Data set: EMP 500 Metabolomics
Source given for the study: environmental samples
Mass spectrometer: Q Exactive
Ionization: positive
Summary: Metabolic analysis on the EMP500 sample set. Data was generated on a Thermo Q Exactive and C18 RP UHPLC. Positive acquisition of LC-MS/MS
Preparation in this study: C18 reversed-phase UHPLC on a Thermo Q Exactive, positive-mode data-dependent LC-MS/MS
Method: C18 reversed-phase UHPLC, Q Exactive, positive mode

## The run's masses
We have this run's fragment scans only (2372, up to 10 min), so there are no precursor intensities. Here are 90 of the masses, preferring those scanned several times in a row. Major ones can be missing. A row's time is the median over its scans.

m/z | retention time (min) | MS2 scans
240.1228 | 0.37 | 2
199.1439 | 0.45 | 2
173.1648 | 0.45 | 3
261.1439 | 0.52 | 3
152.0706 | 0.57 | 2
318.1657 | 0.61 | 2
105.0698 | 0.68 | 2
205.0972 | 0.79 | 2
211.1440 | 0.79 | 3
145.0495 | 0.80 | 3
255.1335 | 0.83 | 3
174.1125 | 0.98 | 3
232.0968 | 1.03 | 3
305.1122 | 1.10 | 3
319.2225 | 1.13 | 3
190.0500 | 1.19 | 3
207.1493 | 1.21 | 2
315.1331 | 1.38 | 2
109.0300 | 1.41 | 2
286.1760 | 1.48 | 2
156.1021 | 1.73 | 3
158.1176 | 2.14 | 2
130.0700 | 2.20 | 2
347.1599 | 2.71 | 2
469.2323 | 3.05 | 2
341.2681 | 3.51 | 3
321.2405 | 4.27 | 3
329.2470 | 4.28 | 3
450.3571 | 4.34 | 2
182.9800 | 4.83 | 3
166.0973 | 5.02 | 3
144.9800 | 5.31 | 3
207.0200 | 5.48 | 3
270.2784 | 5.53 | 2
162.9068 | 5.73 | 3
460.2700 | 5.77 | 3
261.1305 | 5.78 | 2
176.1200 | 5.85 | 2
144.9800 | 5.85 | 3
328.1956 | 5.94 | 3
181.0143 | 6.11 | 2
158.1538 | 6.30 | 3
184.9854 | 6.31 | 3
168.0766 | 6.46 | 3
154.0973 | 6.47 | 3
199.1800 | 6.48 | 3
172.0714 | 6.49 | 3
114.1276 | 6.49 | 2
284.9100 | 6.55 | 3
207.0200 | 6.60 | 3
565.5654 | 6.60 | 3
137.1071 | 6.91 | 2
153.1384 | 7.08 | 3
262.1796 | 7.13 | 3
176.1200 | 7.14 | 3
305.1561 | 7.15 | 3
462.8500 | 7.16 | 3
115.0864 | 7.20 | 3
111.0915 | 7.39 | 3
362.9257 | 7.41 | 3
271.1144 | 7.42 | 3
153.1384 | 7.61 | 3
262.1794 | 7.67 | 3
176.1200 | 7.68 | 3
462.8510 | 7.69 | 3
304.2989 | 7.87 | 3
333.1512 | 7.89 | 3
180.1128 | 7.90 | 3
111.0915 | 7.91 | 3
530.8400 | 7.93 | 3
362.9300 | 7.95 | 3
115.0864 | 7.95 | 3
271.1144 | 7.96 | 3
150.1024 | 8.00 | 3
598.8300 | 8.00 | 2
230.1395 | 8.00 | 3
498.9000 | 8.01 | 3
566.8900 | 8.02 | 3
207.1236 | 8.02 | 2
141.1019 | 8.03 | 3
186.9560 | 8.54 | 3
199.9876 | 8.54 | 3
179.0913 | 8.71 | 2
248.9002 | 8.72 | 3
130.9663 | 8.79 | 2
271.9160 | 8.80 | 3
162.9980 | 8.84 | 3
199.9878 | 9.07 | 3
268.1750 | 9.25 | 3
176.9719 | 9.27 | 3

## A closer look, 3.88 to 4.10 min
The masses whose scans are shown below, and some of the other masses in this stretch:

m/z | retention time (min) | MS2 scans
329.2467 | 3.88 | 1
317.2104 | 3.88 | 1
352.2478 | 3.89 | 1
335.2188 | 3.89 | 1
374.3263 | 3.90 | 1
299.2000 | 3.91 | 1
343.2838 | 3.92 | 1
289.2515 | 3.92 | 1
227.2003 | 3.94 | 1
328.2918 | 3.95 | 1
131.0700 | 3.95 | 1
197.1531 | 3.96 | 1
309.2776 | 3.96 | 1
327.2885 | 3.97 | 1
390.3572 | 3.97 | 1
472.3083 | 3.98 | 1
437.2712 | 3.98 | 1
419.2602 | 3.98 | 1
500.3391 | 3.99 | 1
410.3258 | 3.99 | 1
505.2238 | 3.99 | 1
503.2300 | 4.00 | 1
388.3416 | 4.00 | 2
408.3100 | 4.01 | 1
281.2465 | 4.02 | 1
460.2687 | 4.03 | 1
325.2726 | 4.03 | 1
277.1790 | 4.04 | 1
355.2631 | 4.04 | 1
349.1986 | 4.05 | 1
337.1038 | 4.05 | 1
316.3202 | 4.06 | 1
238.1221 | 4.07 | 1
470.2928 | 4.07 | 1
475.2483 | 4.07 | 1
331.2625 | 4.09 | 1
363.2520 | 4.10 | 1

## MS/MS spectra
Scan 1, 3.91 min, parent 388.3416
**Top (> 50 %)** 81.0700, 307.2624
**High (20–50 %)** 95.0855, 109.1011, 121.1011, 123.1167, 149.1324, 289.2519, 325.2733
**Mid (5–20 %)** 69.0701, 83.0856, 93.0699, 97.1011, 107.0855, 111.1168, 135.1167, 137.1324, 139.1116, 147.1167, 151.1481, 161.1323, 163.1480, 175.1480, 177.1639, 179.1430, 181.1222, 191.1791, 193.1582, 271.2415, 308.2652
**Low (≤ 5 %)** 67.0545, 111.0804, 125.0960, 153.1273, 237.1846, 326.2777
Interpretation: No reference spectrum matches. Ranked ion formulas (unconfirmed): C22H46NO4+ 0.72. If C22H46NO4+: assigned product ions: 325.2733 C20H37O3+, 307.2624 C20H35O2+, 289.2519 C20H33O+, 271.2415 C20H31+, 193.1582 C13H21O+, 191.1791 C14H23+, 181.1222 C11H17O2+, 179.1430 C12H19O+, 177.1639 C13H21+, 175.1480 C13H19+, 163.1480 C12H19+, 161.1323 C12H17+, 153.1273 C10H17O+, 151.1481 C11H19+, 149.1324 C11H17+, 147.1167 C11H15+, 139.1116 C9H15O+, 137.1324 C10H17+, 135.1167 C10H15+, 125.0960 C8H13O+, 123.1167 C9H15+, 121.1011 C9H13+, 111.1168 C8H15+, 111.0804 C7H11O+, 109.1011 C8H13+, 107.0855 C8H11+, 97.1011 C7H13+, 95.0855 C7H11+, 93.0699 C7H9+, 83.0856 C6H11+, 81.0700 C6H9+, 69.0701 C5H9+, 67.0545 C5H7+.

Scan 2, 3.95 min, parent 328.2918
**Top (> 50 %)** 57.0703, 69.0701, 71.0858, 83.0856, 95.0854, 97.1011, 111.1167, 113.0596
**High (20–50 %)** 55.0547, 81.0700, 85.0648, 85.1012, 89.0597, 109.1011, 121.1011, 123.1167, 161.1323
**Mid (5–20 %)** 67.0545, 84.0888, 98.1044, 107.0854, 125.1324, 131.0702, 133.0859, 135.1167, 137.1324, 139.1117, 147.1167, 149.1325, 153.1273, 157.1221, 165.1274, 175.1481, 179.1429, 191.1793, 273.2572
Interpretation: Composition C20H39O3+; not identified further. What was isolated is the M+1 isotope of that ion. Estimated probability 0.91.

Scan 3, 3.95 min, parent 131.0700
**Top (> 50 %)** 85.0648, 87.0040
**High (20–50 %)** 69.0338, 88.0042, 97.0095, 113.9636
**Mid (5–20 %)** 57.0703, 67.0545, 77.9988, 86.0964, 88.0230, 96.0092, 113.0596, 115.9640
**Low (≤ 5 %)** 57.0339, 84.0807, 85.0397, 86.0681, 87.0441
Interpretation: Likely formula C6H10O3 ([M+H]+, ion C6H11O3+). Some main peaks are unassigned, so the spectrum may be mixed.

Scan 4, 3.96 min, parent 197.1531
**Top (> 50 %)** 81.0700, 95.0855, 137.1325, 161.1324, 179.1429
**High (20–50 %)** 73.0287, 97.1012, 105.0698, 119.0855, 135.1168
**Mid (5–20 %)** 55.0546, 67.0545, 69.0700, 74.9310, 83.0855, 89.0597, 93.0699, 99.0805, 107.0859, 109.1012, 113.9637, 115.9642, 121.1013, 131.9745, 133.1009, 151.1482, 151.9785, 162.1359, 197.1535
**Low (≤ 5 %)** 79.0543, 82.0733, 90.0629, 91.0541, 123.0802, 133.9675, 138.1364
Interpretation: Composition C12H21O2+; not identified further. Estimated probability 1.00.
Fragment ions:
197.1535: C12H21O2+ (precursor)
179.1429: C12H19O+ (H2O lost)
161.1324: C12H17+ (2 H2O lost)
151.1482: C11H19+ (CH2O2 lost)
137.1325: C10H17+ (C2H4O2 lost)
135.1168: C10H15+ (C2H6O2 lost)
133.1009: C10H13+
121.1013: C9H13+ (C3H8O2 lost)
119.0855: C9H11+
109.1012: C8H13+ (C4H8O2 lost)
107.0859: C8H11+ (C4H10O2 lost)
105.0698: C8H9+
99.0805: C6H11O+ (C6H10O lost)
97.1012: C7H13+
95.0855: C7H11+
93.0699: C7H9+
83.0855: C6H11+
81.0700: C6H9+
73.0287: C3H5O2+
69.0700: C5H9+
67.0545: C5H7+
55.0546: C4H7+

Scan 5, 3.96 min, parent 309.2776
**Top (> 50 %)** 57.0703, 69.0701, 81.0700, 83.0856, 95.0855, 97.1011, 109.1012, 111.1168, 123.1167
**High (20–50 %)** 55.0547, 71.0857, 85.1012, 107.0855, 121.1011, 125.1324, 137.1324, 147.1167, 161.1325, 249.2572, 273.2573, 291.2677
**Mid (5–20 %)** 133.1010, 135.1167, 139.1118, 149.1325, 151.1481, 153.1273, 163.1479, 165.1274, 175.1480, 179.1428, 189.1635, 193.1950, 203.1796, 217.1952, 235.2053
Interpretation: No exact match. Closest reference: FA 18:2 ([M+H]+ 281.2475), shifted by +28.0313 (+C2H4). Likely C20H36O2, observed as [M+H]+. Suggests C2H4 more (chain two carbons longer, or two methyls). The formula is firmer than the structure.
Fragment ions:
291.2677: C20H35O+ (H2O lost)
273.2573: C20H33+ (2 H2O lost)
249.2572: C18H33+ (C2H4O2 lost)
193.1950: C14H25+
179.1428: C12H19O+
165.1274: C11H17O+
163.1479: C12H19+
161.1325: C12H17+
153.1273: C10H17O+
151.1481: C11H19+
149.1325: C11H17+
147.1167: C11H15+
139.1118: C9H15O+
137.1324: C10H17+
135.1167: C10H15+
133.1010: C10H13+
125.1324: C9H17+
123.1167: C9H15+
121.1011: C9H13+
111.1168: C8H15+
109.1012: C8H13+
107.0855: C8H11+
97.1011: C7H13+
95.0855: C7H11+
85.1012: C6H13+
83.0856: C6H11+
81.0700: C6H9+
71.0857: C5H11+
69.0701: C5H9+
57.0703: C4H9+

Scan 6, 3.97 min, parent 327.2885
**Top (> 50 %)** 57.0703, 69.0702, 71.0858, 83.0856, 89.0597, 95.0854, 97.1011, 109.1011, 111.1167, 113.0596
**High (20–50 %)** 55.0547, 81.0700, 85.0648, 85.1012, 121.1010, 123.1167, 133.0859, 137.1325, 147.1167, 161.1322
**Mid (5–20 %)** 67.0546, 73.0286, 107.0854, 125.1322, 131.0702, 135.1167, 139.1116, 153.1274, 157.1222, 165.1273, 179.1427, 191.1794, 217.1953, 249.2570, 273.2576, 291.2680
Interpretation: Composition C20H39O3+; not identified further. Estimated probability 0.99.
Fragment ions:
291.2680: C20H35O+ (2 H2O lost)
273.2576: C20H33+ (3 H2O lost)
249.2570: C18H33+ (C2H6O3 lost)
179.1427: C12H19O+
165.1273: C11H17O+
161.1322: C12H17+
157.1222: C9H17O2+
153.1274: C10H17O+
147.1167: C11H15+
139.1116: C9H15O+
137.1325: C10H17+
135.1167: C10H15+
131.0702: C6H11O3+
125.1322: C9H17+
123.1167: C9H15+
121.1010: C9H13+
113.0596: C6H9O2+
111.1167: C8H15+
109.1011: C8H13+
107.0854: C8H11+
97.1011: C7H13+
95.0854: C7H11+
85.1012: C6H13+
85.0648: C5H9O+
83.0856: C6H11+
81.0700: C6H9+
73.0286: C3H5O2+
71.0858: C5H11+
69.0702: C5H9+
67.0546: C5H7+
57.0703: C4H9+
55.0547: C4H7+

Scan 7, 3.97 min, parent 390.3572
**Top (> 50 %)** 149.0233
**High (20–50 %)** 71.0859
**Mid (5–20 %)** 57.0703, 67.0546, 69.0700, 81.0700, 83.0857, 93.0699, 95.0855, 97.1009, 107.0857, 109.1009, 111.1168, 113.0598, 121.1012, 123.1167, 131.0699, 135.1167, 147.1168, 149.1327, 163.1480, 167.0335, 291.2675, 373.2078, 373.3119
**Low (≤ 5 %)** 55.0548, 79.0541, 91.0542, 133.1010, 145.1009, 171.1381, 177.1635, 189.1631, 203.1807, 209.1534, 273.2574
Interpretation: Tentative composition C22H48NO4+. This spectrum alone may not be enough to confirm it. Estimated probability 0.52.
Fragment ions:
291.2675: C20H35O+
163.1480: C12H19+
149.1327: C11H17+
147.1168: C11H15+
135.1167: C10H15+
131.0699: C6H11O3+
123.1167: C9H15+
121.1012: C9H13+
113.0598: C6H9O2+
111.1168: C8H15+
109.1009: C8H13+
107.0857: C8H11+
97.1009: C7H13+
95.0855: C7H11+
93.0699: C7H9+
83.0857: C6H11+
81.0700: C6H9+
71.0859: C5H11+
69.0700: C5H9+
67.0546: C5H7+
57.0703: C4H9+

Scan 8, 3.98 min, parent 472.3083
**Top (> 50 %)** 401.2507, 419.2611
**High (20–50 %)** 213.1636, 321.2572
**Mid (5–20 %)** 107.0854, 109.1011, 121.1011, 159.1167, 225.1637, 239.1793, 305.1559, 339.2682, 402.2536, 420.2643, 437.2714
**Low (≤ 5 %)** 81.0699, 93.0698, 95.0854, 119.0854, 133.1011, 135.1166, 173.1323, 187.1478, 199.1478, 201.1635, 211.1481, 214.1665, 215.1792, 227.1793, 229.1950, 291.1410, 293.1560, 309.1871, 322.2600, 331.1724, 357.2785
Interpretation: Likely formula C25H42O5S ([M+NH4]+, ion C25H46NO5S+). Estimated probability 0.91. Class: Steroids and steroid derivatives.
Fragment ions:
437.2714: C25H41O4S+ (H2O + NH3 lost)
419.2611: C25H39O3S+ (2 H2O + NH3 lost)
401.2507: C25H37O2S+
339.2682: C24H35O+
321.2572: C24H33+
239.1793: C18H23+
227.1793: C17H23+
225.1637: C17H21+
213.1636: C16H21+
159.1167: C12H15+
121.1011: C9H13+
109.1011: C8H13+
107.0854: C8H11+

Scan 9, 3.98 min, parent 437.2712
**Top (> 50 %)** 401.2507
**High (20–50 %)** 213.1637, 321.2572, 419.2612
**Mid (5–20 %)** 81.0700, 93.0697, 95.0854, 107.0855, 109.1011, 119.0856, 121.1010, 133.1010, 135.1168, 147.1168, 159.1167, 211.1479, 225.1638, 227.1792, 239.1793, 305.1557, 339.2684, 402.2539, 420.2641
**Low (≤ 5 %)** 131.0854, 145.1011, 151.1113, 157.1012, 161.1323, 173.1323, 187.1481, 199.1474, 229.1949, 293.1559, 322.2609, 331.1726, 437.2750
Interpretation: Elutes with scan 8, and the two masses fit one molecule, C25H42O5S, as [M+NH4]+ there and [M+H-H2O]+ here. So this ion is probably C25H41O4S+.
Fragment ions:
437.2750: C25H41O4S+ (precursor)
419.2612: C25H39O3S+ (H2O lost)
401.2507: C25H37O2S+ (2 H2O lost)
339.2684: C24H35O+
321.2572: C24H33+
305.1557: C18H25O2S+
293.1559: C17H25O2S+
239.1793: C18H23+
229.1949: C17H25+
227.1792: C17H23+
225.1638: C17H21+
213.1637: C16H21+
211.1479: C16H19+
199.1474: C15H19+
173.1323: C13H17+
159.1167: C12H15+
157.1012: C12H13+
147.1168: C11H15+
145.1011: C11H13+
135.1168: C10H15+
133.1010: C10H13+
131.0854: C10H11+
121.1010: C9H13+
119.0856: C9H11+
109.1011: C8H13+
107.0855: C8H11+
95.0854: C7H11+
93.0697: C7H9+
81.0700: C6H9+

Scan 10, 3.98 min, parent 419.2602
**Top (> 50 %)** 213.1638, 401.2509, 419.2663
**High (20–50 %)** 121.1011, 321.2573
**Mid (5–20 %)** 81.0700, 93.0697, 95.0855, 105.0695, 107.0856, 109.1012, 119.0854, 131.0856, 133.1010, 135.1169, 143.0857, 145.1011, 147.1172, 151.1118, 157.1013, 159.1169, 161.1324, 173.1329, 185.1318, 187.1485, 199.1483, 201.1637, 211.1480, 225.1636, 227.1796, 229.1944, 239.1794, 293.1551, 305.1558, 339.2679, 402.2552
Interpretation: Elutes with scan 8, and the two masses fit one molecule, C25H42O5S, as [M+NH4]+ there and [M+H-2H2O]+ here. Going by this scan only: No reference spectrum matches. Ranked ion formulas (unconfirmed): C25H39O3S+ 0.45. Neutral losses: H2O to 401.2509. By mass alone: 173.1329 C13H17+, 161.1324 C12H17+, 159.1169 C12H15+, 157.1013 C12H13+, 147.1172 C11H15+, 145.1011 C11H13+, 143.0857 C11H11+, 135.1169 C10H15+, 133.1010 C10H13+, 131.0856 C10H11+, 121.1011 C9H13+, 119.0854 C9H11+, 109.1012 C8H13+, 107.0856 C8H11+, 105.0695 C8H9+, 95.0855 C7H11+, 93.0697 C7H9+, 81.0700 C6H9+.

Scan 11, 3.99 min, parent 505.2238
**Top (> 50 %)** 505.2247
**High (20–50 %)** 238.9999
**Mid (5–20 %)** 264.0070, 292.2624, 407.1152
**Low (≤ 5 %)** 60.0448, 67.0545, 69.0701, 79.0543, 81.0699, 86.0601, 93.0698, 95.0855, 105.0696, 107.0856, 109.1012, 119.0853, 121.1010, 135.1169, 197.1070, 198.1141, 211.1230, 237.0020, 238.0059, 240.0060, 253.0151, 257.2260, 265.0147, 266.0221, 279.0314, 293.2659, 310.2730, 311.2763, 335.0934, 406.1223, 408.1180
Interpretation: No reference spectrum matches. No confident formula. By mass alone: 95.0855 C7H11+, 86.0601 C4H8NO+, 81.0699 C6H9+.

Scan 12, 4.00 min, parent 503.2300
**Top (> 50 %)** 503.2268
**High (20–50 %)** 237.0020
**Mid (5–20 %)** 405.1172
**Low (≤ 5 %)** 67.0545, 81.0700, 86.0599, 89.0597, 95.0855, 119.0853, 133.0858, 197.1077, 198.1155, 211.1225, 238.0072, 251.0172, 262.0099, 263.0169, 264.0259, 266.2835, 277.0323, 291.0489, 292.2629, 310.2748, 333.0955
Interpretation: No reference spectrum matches. No confident formula. By mass alone: 89.0597 C4H9O2+, 81.0700 C6H9+.

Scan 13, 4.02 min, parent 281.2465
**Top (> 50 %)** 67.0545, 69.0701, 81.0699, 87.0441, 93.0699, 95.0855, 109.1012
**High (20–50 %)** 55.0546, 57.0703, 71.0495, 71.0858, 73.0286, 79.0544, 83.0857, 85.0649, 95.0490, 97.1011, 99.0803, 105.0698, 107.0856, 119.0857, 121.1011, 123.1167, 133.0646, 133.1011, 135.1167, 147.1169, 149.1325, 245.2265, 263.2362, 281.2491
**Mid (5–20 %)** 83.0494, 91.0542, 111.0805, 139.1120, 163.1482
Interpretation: Tentative: FA 18:2 (C18H32O2, [M+H]+).
Fragment ions:
281.2491: C18H33O2+ (precursor)
149.1325: C11H17+
147.1169: C11H15+
135.1167: C10H15+
133.1011: C10H13+
123.1167: C9H15+
121.1011: C9H13+
119.0857: C9H11+
111.0805: C7H11O+
109.1012: C8H13+
107.0856: C8H11+
105.0698: C8H9+
99.0803: C6H11O+
97.1011: C7H13+
95.0855: C7H11+
95.0490: C6H7O+
93.0699: C7H9+
91.0542: C7H7+
85.0649: C5H9O+
83.0857: C6H11+
83.0494: C5H7O+
81.0699: C6H9+
79.0544: C6H7+
71.0858: C5H11+
71.0495: C4H7O+
69.0701: C5H9+
67.0545: C5H7+
57.0703: C4H9+
55.0546: C4H7+

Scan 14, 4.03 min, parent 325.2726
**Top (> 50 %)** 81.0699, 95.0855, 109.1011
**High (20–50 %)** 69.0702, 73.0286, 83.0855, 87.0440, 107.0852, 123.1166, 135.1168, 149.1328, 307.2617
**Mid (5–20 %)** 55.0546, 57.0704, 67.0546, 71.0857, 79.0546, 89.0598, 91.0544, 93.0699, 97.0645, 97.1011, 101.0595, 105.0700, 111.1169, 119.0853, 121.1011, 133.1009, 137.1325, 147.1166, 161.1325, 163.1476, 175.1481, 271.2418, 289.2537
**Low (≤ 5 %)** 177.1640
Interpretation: Level 3: related to FA 20:2, with +O (+15.9949 Da). Formula C20H36O3, [M+H]+. Likely change: an extra oxygen (hydroxylated or oxidized form). The formula is firmer than the structure.
Fragment ions:
307.2617: C20H35O2+ (H2O lost)
289.2537: C20H33O+ (2 H2O lost)
177.1640: C13H21+
175.1481: C13H19+
163.1476: C12H19+
161.1325: C12H17+
149.1328: C11H17+
147.1166: C11H15+
137.1325: C10H17+
135.1168: C10H15+
133.1009: C10H13+
123.1166: C9H15+
121.1011: C9H13+
119.0853: C9H11+
111.1169: C8H15+
109.1011: C8H13+
107.0852: C8H11+
105.0700: C8H9+
101.0595: C5H9O2+
97.1011: C7H13+
97.0645: C6H9O+
95.0855: C7H11+
93.0699: C7H9+
91.0544: C7H7+
83.0855: C6H11+
81.0699: C6H9+
79.0546: C6H7+
67.0546: C5H7+

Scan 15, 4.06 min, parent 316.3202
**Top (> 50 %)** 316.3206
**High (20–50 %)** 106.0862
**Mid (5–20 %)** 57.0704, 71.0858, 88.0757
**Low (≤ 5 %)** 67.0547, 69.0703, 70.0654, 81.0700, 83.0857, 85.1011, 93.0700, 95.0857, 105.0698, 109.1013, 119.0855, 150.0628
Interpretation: Level 3: related to the [M+H]+ ion of 2,2'-(Tetradecylimino)diethanol, CCCCCCCCCCCCCCN(CCO)CCO, with +CH2 (+14.0157 Da). Ion C19H42NO2+, neutral C19H41NO2. The scaffold is a hypothesis.
Fragment ions:
316.3206: C19H42NO2+ (precursor)
106.0862: C4H12NO2+
88.0757: C4H10NO+
85.1011: C6H13+
83.0857: C6H11+
71.0858: C5H11+
70.0654: C4H8N+
69.0703: C5H9+
57.0704: C4H9+

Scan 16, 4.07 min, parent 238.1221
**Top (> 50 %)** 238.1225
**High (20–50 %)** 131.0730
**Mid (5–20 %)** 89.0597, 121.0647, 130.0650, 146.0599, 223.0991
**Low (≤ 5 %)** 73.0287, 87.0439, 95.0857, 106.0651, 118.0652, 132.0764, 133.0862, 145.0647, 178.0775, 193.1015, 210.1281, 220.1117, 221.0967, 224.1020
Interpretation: Likely formula C16H15NO ([M+H]+, ion C16H16NO+). Estimated probability 0.83.
Fragment ions:
238.1225: C16H16NO+ (precursor)
223.0991: C15H13NO+•
221.0967: C16H13O+ (NH3 lost)
220.1117: C16H14N+ (H2O lost)
210.1281: C15H16N+ (CO lost)
193.1015: C15H13+ (CH3NO lost)
146.0599: C9H8NO+ (C7H8 lost)
145.0647: C10H9O+ (C6H7N lost)
131.0730: C9H9N+•
130.0650: C9H8N+
121.0647: C8H9O+
118.0652: C8H8N+
106.0651: C7H8N+

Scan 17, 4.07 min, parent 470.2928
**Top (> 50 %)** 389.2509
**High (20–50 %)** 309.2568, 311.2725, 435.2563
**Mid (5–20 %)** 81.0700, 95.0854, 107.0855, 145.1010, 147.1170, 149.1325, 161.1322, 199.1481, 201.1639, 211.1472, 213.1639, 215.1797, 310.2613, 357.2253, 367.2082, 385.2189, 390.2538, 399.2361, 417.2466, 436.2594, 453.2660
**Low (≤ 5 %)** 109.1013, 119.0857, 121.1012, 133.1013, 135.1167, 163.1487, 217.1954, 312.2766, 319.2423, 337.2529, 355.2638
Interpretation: Likely formula C25H40O5S ([M+NH4]+, ion C25H44NO5S+). Estimated probability 0.73.
Fragment ions:
453.2660: C25H41O5S+ (NH3 lost)
435.2563: C25H39O4S+ (H2O + NH3 lost)
417.2466: C25H37O3S+ (2 H2O + NH3 lost)
399.2361: C25H35O2S+
389.2509: C24H37O2S+
385.2189: C24H33O2S+
367.2082: C24H31OS+
357.2253: C23H33OS+
355.2638: C24H35O2+
337.2529: C24H33O+
319.2423: C24H31+
311.2725: C23H35+
309.2568: C23H33+
215.1797: C16H23+
213.1639: C16H21+
211.1472: C16H19+
201.1639: C15H21+
199.1481: C15H19+
161.1322: C12H17+
149.1325: C11H17+
147.1170: C11H15+
145.1010: C11H13+
133.1013: C10H13+
121.1012: C9H13+
109.1013: C8H13+
107.0855: C8H11+
95.0854: C7H11+
81.0700: C6H9+

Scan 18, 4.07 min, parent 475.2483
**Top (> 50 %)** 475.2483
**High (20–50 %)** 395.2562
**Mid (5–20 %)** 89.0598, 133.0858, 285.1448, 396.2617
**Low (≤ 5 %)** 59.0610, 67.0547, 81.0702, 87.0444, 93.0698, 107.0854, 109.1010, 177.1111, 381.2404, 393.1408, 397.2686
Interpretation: Appears at about the same time as scan 17, and together they fit one molecule, C25H40O5S, as [M+NH4]+ there and [M+Na]+ here. That would make the ion C25H40NaO5S+.
Fragment ions:
475.2483: C25H40NaO5S+ (precursor)
395.2562: C24H36NaO3+ (CH4O2S lost)
285.1448: C16H22NaO3+
109.1010: C8H13+
107.0854: C8H11+
93.0698: C7H9+
87.0444: C4H7O2+
81.0702: C6H9+
67.0547: C5H7+

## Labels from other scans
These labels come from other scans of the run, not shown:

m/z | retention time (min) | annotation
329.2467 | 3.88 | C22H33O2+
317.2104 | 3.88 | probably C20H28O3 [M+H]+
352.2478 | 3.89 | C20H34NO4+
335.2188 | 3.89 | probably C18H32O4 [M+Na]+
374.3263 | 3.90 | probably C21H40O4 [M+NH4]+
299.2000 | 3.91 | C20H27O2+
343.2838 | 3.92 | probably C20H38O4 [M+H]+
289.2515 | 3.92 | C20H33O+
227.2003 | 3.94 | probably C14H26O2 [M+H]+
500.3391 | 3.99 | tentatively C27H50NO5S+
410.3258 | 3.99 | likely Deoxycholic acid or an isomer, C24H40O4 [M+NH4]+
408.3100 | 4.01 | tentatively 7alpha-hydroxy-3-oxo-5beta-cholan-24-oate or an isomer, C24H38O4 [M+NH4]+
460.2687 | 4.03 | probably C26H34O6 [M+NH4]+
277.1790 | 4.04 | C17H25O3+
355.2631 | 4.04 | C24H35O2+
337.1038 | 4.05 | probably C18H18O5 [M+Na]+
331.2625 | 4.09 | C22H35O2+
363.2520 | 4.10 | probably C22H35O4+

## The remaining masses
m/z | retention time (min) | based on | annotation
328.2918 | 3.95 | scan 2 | perhaps an isotope peak of C20H39O3+
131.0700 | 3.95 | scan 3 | probably C6H10O3 [M+H]+ (the spectrum may be mixed)
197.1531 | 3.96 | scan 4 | C12H21O2+
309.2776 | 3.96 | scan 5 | probably C20H36O2 [M+H]+
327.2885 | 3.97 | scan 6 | C20H39O3+
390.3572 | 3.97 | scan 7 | tentatively C22H48NO4+
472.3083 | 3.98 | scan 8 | probably C25H42O5S [M+NH4]+
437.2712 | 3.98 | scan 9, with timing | probably [M+H-H2O]+ of the molecule that gives 472.3083 (C25H42O5S)
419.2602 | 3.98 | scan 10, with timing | probably [M+H-2H2O]+ of the molecule that gives 472.3083 (C25H42O5S)
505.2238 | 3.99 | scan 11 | unknown
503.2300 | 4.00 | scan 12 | unknown
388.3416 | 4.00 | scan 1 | unknown
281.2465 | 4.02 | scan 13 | tentatively FA 18:2 or an isomer, C18H32O2 [M+H]+
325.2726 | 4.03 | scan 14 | probably C20H36O3 [M+H]+
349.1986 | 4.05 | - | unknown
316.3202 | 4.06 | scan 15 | probably C19H41NO2 [M+H]+
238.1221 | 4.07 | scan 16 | probably C16H15NO [M+H]+
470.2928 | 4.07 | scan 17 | probably C25H40O5S [M+NH4]+
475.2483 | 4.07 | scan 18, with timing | probably [M+Na]+ of the molecule that gives 470.2928 (C25H40O5S)

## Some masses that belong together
- At 3.98 min, 3 masses probably come from one molecule, C25H42O5S: 472.3083 [M+NH4]+, 437.2712 [M+H-H2O]+ and 419.2602 [M+H-2H2O]+.
- At 4.07 min, 2 masses probably come from one molecule, C25H40O5S: 470.2928 [M+NH4]+ and 475.2483 [M+Na]+.